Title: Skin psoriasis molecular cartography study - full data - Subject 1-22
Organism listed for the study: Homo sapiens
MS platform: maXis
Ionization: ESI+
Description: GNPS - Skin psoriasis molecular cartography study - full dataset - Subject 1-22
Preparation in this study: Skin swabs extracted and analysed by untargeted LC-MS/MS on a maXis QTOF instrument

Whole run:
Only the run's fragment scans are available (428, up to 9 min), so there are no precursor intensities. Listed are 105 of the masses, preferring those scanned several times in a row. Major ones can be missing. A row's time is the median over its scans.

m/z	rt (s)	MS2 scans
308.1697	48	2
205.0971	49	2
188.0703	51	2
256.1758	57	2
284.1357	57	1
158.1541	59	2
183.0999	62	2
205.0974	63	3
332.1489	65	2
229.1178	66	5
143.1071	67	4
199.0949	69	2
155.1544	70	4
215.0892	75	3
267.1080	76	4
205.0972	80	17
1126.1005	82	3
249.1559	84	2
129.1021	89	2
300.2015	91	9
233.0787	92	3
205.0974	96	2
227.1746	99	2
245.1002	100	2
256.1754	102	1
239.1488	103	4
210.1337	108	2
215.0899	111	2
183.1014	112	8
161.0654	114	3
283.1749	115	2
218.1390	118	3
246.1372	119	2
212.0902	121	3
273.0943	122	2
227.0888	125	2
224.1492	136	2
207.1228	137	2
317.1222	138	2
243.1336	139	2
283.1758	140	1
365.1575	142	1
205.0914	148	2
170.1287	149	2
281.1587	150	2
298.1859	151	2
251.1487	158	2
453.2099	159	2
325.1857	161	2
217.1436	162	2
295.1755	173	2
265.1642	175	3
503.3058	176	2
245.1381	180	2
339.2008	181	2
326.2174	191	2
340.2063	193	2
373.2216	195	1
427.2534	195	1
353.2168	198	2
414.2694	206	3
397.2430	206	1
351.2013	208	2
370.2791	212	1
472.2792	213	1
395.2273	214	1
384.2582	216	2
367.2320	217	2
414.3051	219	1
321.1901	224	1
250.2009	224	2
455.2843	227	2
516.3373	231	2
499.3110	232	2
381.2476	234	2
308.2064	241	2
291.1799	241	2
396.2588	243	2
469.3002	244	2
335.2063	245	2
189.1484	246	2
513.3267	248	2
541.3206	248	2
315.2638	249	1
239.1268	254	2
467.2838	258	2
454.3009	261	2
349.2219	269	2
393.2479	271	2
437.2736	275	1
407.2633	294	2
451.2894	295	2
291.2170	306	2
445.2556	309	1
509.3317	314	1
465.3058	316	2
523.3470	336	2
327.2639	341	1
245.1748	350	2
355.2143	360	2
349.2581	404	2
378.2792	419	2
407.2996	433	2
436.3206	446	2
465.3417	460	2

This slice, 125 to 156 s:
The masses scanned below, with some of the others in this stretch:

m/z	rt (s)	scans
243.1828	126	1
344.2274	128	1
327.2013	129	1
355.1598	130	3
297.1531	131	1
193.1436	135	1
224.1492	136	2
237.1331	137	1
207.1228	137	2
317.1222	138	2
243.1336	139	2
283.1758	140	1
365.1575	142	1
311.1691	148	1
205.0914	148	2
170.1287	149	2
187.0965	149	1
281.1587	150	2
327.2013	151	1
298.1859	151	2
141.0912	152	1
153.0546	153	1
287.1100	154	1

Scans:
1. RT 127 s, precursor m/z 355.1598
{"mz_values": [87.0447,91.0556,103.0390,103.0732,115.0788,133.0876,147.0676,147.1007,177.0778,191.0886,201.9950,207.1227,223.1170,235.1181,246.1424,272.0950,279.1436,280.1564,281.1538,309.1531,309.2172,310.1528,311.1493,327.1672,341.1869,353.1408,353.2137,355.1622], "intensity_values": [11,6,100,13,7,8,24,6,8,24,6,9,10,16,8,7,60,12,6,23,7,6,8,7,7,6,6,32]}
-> Best ion formula, uncertain: C14H27O10+.
Possible structures for C14H26O10 [M+H]+ (probability): O=C(O)OCCCOCCOCCOCCOCCCOC(=O)O (0.15); COCCOC(=O)OCCOC(C)COCCOC(=O)OCCO (0.04); something else (0.81)
Peaks: m/z 87.0447 C4H7O2+; m/z 103.0390 C4H7O3+; m/z 147.1007 C7H15O3+; m/z 207.1227 C9H19O5+ loss of C5H8O5; m/z 223.1170 C9H19O6+ loss of C5H8O4; m/z 235.1181 C10H19O6+ loss of C4H8O4; m/z 279.1436 C12H23O7+ loss of C2H4O3; m/z 309.1531 C13H25O8+ loss of CH2O2; m/z 327.1672 C13H27O9+ loss of CO; m/z 355.1622 precursor

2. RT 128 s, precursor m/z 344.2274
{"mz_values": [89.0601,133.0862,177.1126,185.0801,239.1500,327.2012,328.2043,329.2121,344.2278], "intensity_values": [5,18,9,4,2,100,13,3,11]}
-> C14H30O8, seen as [M+NH4]+; assigned to heptaethylene glycol, OCCOCCOCCOCCOCCOCCOCCO. Class: Organooxygen compounds.
Possible structures for C14H30O8 [M+NH4]+ (probability): heptaethylene glycol, OCCOCCOCCOCCOCCOCCOCCO (0.97); something else (0.03)
Peaks: m/z 89.0601 C4H9O2+ from *CCOCCO; m/z 133.0862 C6H13O3+ from *CCOCCOCCO; m/z 177.1126 C8H17O4+ from *CCOCCOCCOCCO; m/z 185.0801 C9H13O4+; m/z 327.2012 C14H31O8+ loss of NH3; m/z 344.2278 precursor

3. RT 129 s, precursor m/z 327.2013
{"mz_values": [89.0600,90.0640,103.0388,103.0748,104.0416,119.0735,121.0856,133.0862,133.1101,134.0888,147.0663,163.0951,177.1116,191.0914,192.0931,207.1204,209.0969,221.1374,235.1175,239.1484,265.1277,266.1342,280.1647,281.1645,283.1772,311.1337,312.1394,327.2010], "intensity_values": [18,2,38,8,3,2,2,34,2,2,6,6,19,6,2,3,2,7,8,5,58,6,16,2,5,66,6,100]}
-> Elutes with scan 2, and the two masses fit one molecule, C14H30O8, as [M+NH4]+ there and [M+H]+ here. The ion is then C14H31O8+.
Peaks: m/z 89.0600 C4H9O2+; m/z 103.0388 C4H7O3+; m/z 103.0748 C5H11O2+; m/z 133.0862 C6H13O3+ loss of C8H18O5; m/z 147.0663 C6H11O4+; m/z 163.0951 C7H15O4+ loss of C7H16O4; m/z 177.1116 C8H17O4+ loss of C6H14O4; m/z 221.1374 C10H21O5+ loss of C4H10O3; m/z 239.1484 C10H23O6+ loss of C4H8O2; m/z 265.1277 C11H21O7+; m/z 327.2010 precursor

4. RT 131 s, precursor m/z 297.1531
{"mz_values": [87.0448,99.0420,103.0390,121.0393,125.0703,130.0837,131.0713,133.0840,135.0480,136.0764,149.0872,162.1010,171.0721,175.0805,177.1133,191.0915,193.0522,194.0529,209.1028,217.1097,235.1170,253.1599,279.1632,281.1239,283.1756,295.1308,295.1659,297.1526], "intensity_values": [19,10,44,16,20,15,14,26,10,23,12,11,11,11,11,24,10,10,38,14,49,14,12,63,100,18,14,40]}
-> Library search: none. Formula: undetermined. Small ions: 103.0390 C4H7O3+, 87.0448 C4H7O2+.

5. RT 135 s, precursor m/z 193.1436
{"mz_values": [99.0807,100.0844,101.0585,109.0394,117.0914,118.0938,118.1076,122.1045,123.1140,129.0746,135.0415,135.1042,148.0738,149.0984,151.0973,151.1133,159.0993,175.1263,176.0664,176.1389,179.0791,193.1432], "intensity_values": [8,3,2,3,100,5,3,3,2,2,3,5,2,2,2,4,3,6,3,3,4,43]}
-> Ion C9H21O4+, likely [M+H]+ of C9H20O4; structure open. This scan alone may not settle the call.
Possible structures for C9H20O4 [M+H]+ (probability): CC(CO)OCCCOCCCO (in silico) (0.10); 3-[3-(3-hydroxypropoxy)propoxy]propan-1-ol, OCCCOCCCOCCCO (0.03); something else (0.87)
Peaks: m/z 99.0807 C6H11O+; m/z 117.0914 C6H13O2+ loss of C3H8O2; m/z 193.1432 precursor

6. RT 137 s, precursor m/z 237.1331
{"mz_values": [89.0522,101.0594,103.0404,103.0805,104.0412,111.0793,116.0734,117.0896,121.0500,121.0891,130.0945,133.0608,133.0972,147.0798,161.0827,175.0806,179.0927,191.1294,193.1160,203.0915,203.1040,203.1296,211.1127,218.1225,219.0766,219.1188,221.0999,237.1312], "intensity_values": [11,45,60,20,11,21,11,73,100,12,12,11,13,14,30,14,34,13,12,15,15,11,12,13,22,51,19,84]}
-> Composition C10H21O6+; not identified further. This scan alone may not settle the call.

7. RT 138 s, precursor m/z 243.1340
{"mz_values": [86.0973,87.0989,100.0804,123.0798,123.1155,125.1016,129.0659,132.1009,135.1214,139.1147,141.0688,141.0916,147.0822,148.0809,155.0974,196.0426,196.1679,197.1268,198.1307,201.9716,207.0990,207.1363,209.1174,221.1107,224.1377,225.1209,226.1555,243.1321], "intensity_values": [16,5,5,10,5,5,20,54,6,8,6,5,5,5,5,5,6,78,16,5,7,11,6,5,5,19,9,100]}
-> Ion C11H19N2O4+, likely [M+H]+ of C11H18N2O4; structure open. Class: Carboxylic acids and derivatives.
Possible structures for C11H18N2O4 [M+H]+ (probability): Pyroglutamylleucine, CC(C)CC(NC(=O)C1CCC(=O)N1)C(=O)O (0.38); PyroglutamylIsoleucine, CCC(C)C(NC(=O)C1CCC(=O)N1)C(=O)O (0.19); 2-[(5-oxopyrrolidine-2-carbonyl)amino]hexanoic acid, CCCCC(NC(=O)C1CCC(=O)N1)C(=O)O (0.05); something else (0.38)
Peaks: m/z 86.0973 C5H12N+ loss of C6H7NO4; m/z 123.0798 C8H11O+ loss of C3H8N2O3; m/z 123.1155 C9H15+ loss of C2H4N2O4; m/z 129.0659 C5H9N2O2+ loss of C6H10O2; m/z 132.1009 C6H14NO2+ loss of C5H5NO2; m/z 141.0916 C8H13O2+ loss of C3H6N2O2; m/z 197.1268 C10H17N2O2+ loss of CH2O2; m/z 243.1321 precursor

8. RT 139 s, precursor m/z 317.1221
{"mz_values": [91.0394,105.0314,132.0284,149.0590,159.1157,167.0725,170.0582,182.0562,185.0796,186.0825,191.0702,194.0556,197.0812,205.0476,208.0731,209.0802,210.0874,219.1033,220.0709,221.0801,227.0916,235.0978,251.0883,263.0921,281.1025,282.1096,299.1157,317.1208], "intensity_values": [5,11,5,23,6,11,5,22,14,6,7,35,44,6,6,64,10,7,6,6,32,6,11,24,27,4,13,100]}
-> Ion C14H21O8+, likely [M+H]+ of C14H20O8; structure open.
Peaks: m/z 91.0394 C3H7O3+; m/z 149.0590 C9H9O2+ loss of C5H12O6; m/z 159.1157 C12H15+ loss of C2H6O8; m/z 182.0562 C9H10O4+•; m/z 185.0796 C9H13O4+ loss of C5H8O4; m/z 191.0702 C11H11O3+; m/z 194.0556 C10H10O4+•; m/z 197.0812 C10H13O4+ loss of C4H8O4; m/z 209.0802 C11H13O4+ loss of C3H8O4; m/z 210.0874 C11H14O4+•; m/z 221.0801 C12H13O4+; m/z 227.0916 C11H15O5+ loss of C3H6O3; m/z 235.0978 C13H15O4+; m/z 263.0921 C14H15O5+ loss of 3 H2O; m/z 281.1025 C14H17O6+ loss of 2 H2O; m/z 317.1208 precursor

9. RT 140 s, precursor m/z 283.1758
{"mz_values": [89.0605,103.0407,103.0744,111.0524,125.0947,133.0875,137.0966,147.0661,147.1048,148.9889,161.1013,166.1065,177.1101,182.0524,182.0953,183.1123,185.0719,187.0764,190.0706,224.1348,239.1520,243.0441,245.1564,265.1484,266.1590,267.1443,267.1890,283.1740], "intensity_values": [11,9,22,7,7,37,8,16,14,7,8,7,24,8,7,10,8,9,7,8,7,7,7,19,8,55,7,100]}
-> Best ion formula, uncertain: C12H27O7+. This scan alone may not settle the call.

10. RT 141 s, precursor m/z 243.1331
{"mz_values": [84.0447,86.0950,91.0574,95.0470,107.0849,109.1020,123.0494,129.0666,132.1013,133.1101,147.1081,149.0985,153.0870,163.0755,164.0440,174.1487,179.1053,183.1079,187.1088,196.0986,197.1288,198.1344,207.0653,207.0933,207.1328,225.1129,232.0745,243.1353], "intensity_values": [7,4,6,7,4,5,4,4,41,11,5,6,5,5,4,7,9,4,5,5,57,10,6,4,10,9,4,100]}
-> Ion C11H19N2O4+, likely [M+H]+ of C11H18N2O4; structure open. Class: Carboxylic acids and derivatives.
Possible structures for C11H18N2O4 [M+H]+ (probability): Pyroglutamylleucine, CC(C)CC(NC(=O)C1CCC(=O)N1)C(=O)O (0.38); PyroglutamylIsoleucine, CCC(C)C(NC(=O)C1CCC(=O)N1)C(=O)O (0.06); something else (0.56)
Peaks: m/z 84.0447 C4H6NO+ loss of C7H13NO3; m/z 107.0849 C8H11+ loss of C3H8N2O4; m/z 109.1020 C8H13+ loss of C3H6N2O4; m/z 129.0666 C5H9N2O2+ loss of C6H10O2; m/z 132.1013 C6H14NO2+ loss of C5H5NO2; m/z 153.0870 C4H13N2O4+ loss of C7H6; m/z 163.0755 C10H11O2+; m/z 187.1088 C8H15N2O3+ loss of C3H4O; m/z 197.1288 C10H17N2O2+ loss of CH2O2; m/z 243.1353 precursor

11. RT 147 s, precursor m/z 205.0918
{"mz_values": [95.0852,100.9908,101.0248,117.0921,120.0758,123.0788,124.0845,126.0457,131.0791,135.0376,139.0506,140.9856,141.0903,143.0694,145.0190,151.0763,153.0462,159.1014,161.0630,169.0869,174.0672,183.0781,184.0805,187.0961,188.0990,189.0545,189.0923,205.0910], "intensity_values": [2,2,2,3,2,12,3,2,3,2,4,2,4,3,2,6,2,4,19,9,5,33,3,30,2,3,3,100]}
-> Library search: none. Formula: undetermined. Small ions: 117.0921 C6H13O2+.

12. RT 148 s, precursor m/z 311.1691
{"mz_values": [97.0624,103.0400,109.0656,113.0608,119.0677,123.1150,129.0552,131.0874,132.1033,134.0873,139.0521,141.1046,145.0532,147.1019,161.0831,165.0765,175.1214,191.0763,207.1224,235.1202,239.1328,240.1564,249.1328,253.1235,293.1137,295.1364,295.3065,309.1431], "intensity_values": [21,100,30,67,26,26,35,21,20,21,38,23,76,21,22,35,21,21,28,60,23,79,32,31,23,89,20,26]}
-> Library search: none. Formula: undetermined. Small ions: 129.0552 C6H9O3+, 113.0608 C6H9O2+, 109.0656 C7H9O+.

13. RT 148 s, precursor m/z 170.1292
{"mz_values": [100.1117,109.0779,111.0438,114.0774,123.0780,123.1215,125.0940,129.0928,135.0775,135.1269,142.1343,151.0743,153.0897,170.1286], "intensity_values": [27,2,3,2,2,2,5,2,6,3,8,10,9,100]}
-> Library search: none. Formula: undetermined. Precursor loses CO to 142.1343. Small ions: 100.1117 C6H14N+.

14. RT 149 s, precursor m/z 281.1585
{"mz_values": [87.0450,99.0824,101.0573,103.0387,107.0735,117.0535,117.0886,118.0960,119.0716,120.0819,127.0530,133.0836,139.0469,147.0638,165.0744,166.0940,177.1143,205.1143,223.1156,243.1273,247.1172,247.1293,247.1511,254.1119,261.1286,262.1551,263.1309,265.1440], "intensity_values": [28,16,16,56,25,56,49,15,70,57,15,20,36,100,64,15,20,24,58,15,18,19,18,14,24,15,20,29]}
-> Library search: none. Formula: undetermined. Small ions: 117.0535 C5H9O3+, 103.0387 C4H7O3+, 87.0450 C4H7O2+.

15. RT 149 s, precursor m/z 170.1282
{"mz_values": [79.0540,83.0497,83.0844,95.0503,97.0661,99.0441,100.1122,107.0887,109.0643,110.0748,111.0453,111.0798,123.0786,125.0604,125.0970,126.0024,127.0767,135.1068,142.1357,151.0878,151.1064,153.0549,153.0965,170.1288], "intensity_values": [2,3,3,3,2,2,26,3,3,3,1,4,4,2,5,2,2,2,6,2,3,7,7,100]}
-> Best ion formula, uncertain: C8H16N3O+. This spectrum alone may not be enough to confirm it.
Possible structures for C8H15N3O [M+H]+ (probability): 2-amino-4-pentyl-1,4-dihydroimidazol-5-one, CCCCCC1N=C(N)NC1=O (0.31); something else (0.69)
Peaks: m/z 79.0540 C6H7+ loss of C2H9N3O; m/z 83.0497 C5H7O+ loss of C3H9N3; m/z 83.0844 C6H11+ loss of C2H5N3O; m/z 95.0503 C6H7O+ loss of C2H9N3; m/z 100.1122 C6H14N+ loss of C2H2N2O; m/z 109.0643 C7H9O+ loss of CH7N3; m/z 111.0798 C7H11O+ loss of CH5N3; m/z 123.0786 C6H9N3+•; m/z 170.1288 precursor

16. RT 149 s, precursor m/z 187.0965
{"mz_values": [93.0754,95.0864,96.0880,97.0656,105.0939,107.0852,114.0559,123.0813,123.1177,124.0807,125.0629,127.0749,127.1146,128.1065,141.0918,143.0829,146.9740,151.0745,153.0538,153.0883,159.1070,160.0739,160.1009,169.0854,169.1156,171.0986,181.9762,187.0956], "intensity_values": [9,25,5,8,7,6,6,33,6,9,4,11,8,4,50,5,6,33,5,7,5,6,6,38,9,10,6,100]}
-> Ion C9H15O4+, likely [M+H]+ of C9H14O4; structure open.
Possible structures for C9H14O4 [M+H]+ (probability): Diplofuranoxin, CC1CC(=CC(O)C(C)O)C(=O)O1 (0.06); CC1CC2C(O)CCC2(O)C(=O)O1 (0.04); something else (0.90)
Peaks: m/z 95.0864 C7H11+ loss of C2H4O4; m/z 97.0656 C6H9O+ loss of C3H6O3; m/z 107.0852 C8H11+ loss of CH4O4; m/z 123.0813 C8H11O+ loss of CH2O2 + H2O; m/z 127.0749 C7H11O2+ loss of C2H4O2; m/z 141.0918 C8H13O2+ loss of CH2O2; m/z 151.0745 C9H11O2+ loss of 2 H2O; m/z 153.0538 C8H9O3+; m/z 169.0854 C9H13O3+ loss of H2O; m/z 187.0956 precursor

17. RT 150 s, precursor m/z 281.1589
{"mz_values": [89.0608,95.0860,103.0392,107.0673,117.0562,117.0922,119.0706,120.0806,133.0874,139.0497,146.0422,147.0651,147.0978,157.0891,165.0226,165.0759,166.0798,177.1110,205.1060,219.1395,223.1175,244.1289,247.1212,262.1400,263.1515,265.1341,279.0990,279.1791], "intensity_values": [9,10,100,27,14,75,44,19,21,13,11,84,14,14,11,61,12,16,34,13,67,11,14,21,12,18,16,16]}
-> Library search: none. Formula: undetermined. Small ions: 139.0497 C6H7N2O2+, 120.0806 C8H10N+, 119.0706 C5H11O3+, 103.0392 C4H7O3+, 95.0860 C7H11+, 89.0608 C4H9O2+. Often a marker: 120.0806 (phenylalanine immonium); isomers are possible.

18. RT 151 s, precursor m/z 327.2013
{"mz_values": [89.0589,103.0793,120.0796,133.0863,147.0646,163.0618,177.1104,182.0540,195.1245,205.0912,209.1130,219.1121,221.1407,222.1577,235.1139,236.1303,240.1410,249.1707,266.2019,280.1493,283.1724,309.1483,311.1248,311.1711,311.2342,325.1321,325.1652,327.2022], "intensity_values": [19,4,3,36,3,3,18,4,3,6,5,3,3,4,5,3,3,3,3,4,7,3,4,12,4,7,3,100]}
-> [M+H]+ of C14H30O8; best candidate, uncertain: heptaethylene glycol, OCCOCCOCCOCCOCCOCCOCCO. Class: Organooxygen compounds.
Possible structures for C14H30O8 [M+H]+ (probability): heptaethylene glycol, OCCOCCOCCOCCOCCOCCOCCO (0.61); something else (0.39)
Peaks: m/z 89.0589 C4H9O2+; m/z 133.0863 C6H13O3+ loss of C8H18O5; m/z 147.0646 C6H11O4+; m/z 249.1707 C12H25O5+ loss of C2H6O3; m/z 311.1711 C13H27O8+ loss of CH4; m/z 327.2022 precursor

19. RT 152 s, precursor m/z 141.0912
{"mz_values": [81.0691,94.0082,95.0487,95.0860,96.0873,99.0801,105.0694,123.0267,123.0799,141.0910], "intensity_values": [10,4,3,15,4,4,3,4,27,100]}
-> Best ion formula, uncertain: C8H13O2+. This scan alone may not settle the call.
Peaks: m/z 81.0691 C6H9+ loss of C2H4O2; m/z 95.0487 C6H7O+ loss of C2H6O; m/z 95.0860 C7H11+ loss of CH2O2; m/z 99.0801 C6H11O+ loss of C2H2O; m/z 105.0694 C8H9+ loss of 2 H2O; m/z 123.0799 C8H11O+ loss of H2O; m/z 141.0910 precursor

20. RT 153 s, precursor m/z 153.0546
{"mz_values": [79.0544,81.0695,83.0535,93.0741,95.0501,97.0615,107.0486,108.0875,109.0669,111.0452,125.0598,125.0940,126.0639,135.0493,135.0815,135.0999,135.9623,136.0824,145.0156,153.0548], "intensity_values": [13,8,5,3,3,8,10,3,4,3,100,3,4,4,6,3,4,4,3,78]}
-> Ion C8H9O3+, likely [M+H]+ of C8H8O3; structure open.
Possible structures for C8H8O3 [M+H]+ (probability): Tetrahydrophthalic anhydride, O=C1OC(=O)C2CC=CCC12 (0.32); 2-Hydroxy-5-methoxybenzaldehyde, COc1ccc(O)c(C=O)c1 (0.03); something else (0.65)
Peaks: m/z 79.0544 C6H7+ loss of C2H2O3; m/z 81.0695 C6H9+ loss of C2O3; m/z 107.0486 C7H7O+ loss of CH2O2; m/z 125.0598 C7H9O2+ loss of CO; m/z 153.0548 precursor

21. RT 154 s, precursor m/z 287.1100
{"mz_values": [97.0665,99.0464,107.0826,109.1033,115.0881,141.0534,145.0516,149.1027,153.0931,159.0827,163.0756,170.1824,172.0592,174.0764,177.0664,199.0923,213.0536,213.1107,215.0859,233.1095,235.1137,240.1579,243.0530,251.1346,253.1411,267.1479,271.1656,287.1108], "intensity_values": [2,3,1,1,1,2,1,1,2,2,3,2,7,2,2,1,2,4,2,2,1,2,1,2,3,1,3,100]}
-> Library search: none. Formula: undetermined. Precursor loses HCl to 251.1346, C2H2O3 to 213.1107, C6H10O4 to 141.0534.

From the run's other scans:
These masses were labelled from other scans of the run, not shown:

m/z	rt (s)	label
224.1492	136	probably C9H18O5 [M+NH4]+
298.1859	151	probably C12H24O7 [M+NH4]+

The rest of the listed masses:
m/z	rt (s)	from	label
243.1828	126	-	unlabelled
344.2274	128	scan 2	heptaethylene glycol, C14H30O8 [M+NH4]+, usually a lab contaminant
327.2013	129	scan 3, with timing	probably [M+H]+ of the molecule that gives 344.2274 (heptaethylene glycol), usually a lab contaminant
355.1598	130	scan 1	tentatively C14H27O10+
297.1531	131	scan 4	unlabelled
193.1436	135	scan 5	probably C9H20O4 [M+H]+
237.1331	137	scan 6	probably C10H21O6+
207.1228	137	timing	probably [M+H]+ of the molecule that gives 224.1492 (C9H18O5)
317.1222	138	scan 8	probably C14H20O8 [M+H]+
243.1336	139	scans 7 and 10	probably C11H18N2O4 [M+H]+
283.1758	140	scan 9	tentatively C12H27O7+
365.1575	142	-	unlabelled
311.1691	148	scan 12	unlabelled
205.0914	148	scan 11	unlabelled
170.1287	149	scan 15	tentatively C8H16N3O+
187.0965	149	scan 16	probably C9H14O4 [M+H]+
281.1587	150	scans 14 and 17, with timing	probably [M+H]+ of the molecule that gives 298.1859 (C12H24O7)
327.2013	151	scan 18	tentatively heptaethylene glycol, C14H30O8 [M+H]+, usually a lab contaminant
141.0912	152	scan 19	tentatively C8H13O2+
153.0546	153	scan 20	probably C8H8O3 [M+H]+
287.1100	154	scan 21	unlabelled

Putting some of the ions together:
- At 128 s, 2 masses probably come from one molecule, heptaethylene glycol (C14H30O8), usually a lab contaminant: 344.2274 [M+NH4]+ and 327.2013 [M+H]+.
- At 136 s, 2 masses probably come from one molecule, C9H18O5: 224.1492 [M+NH4]+ and 207.1228 [M+H]+.
- At 151 s, 2 masses probably come from one molecule, C12H24O7: 298.1859 [M+NH4]+ and 281.1587 [M+H]+.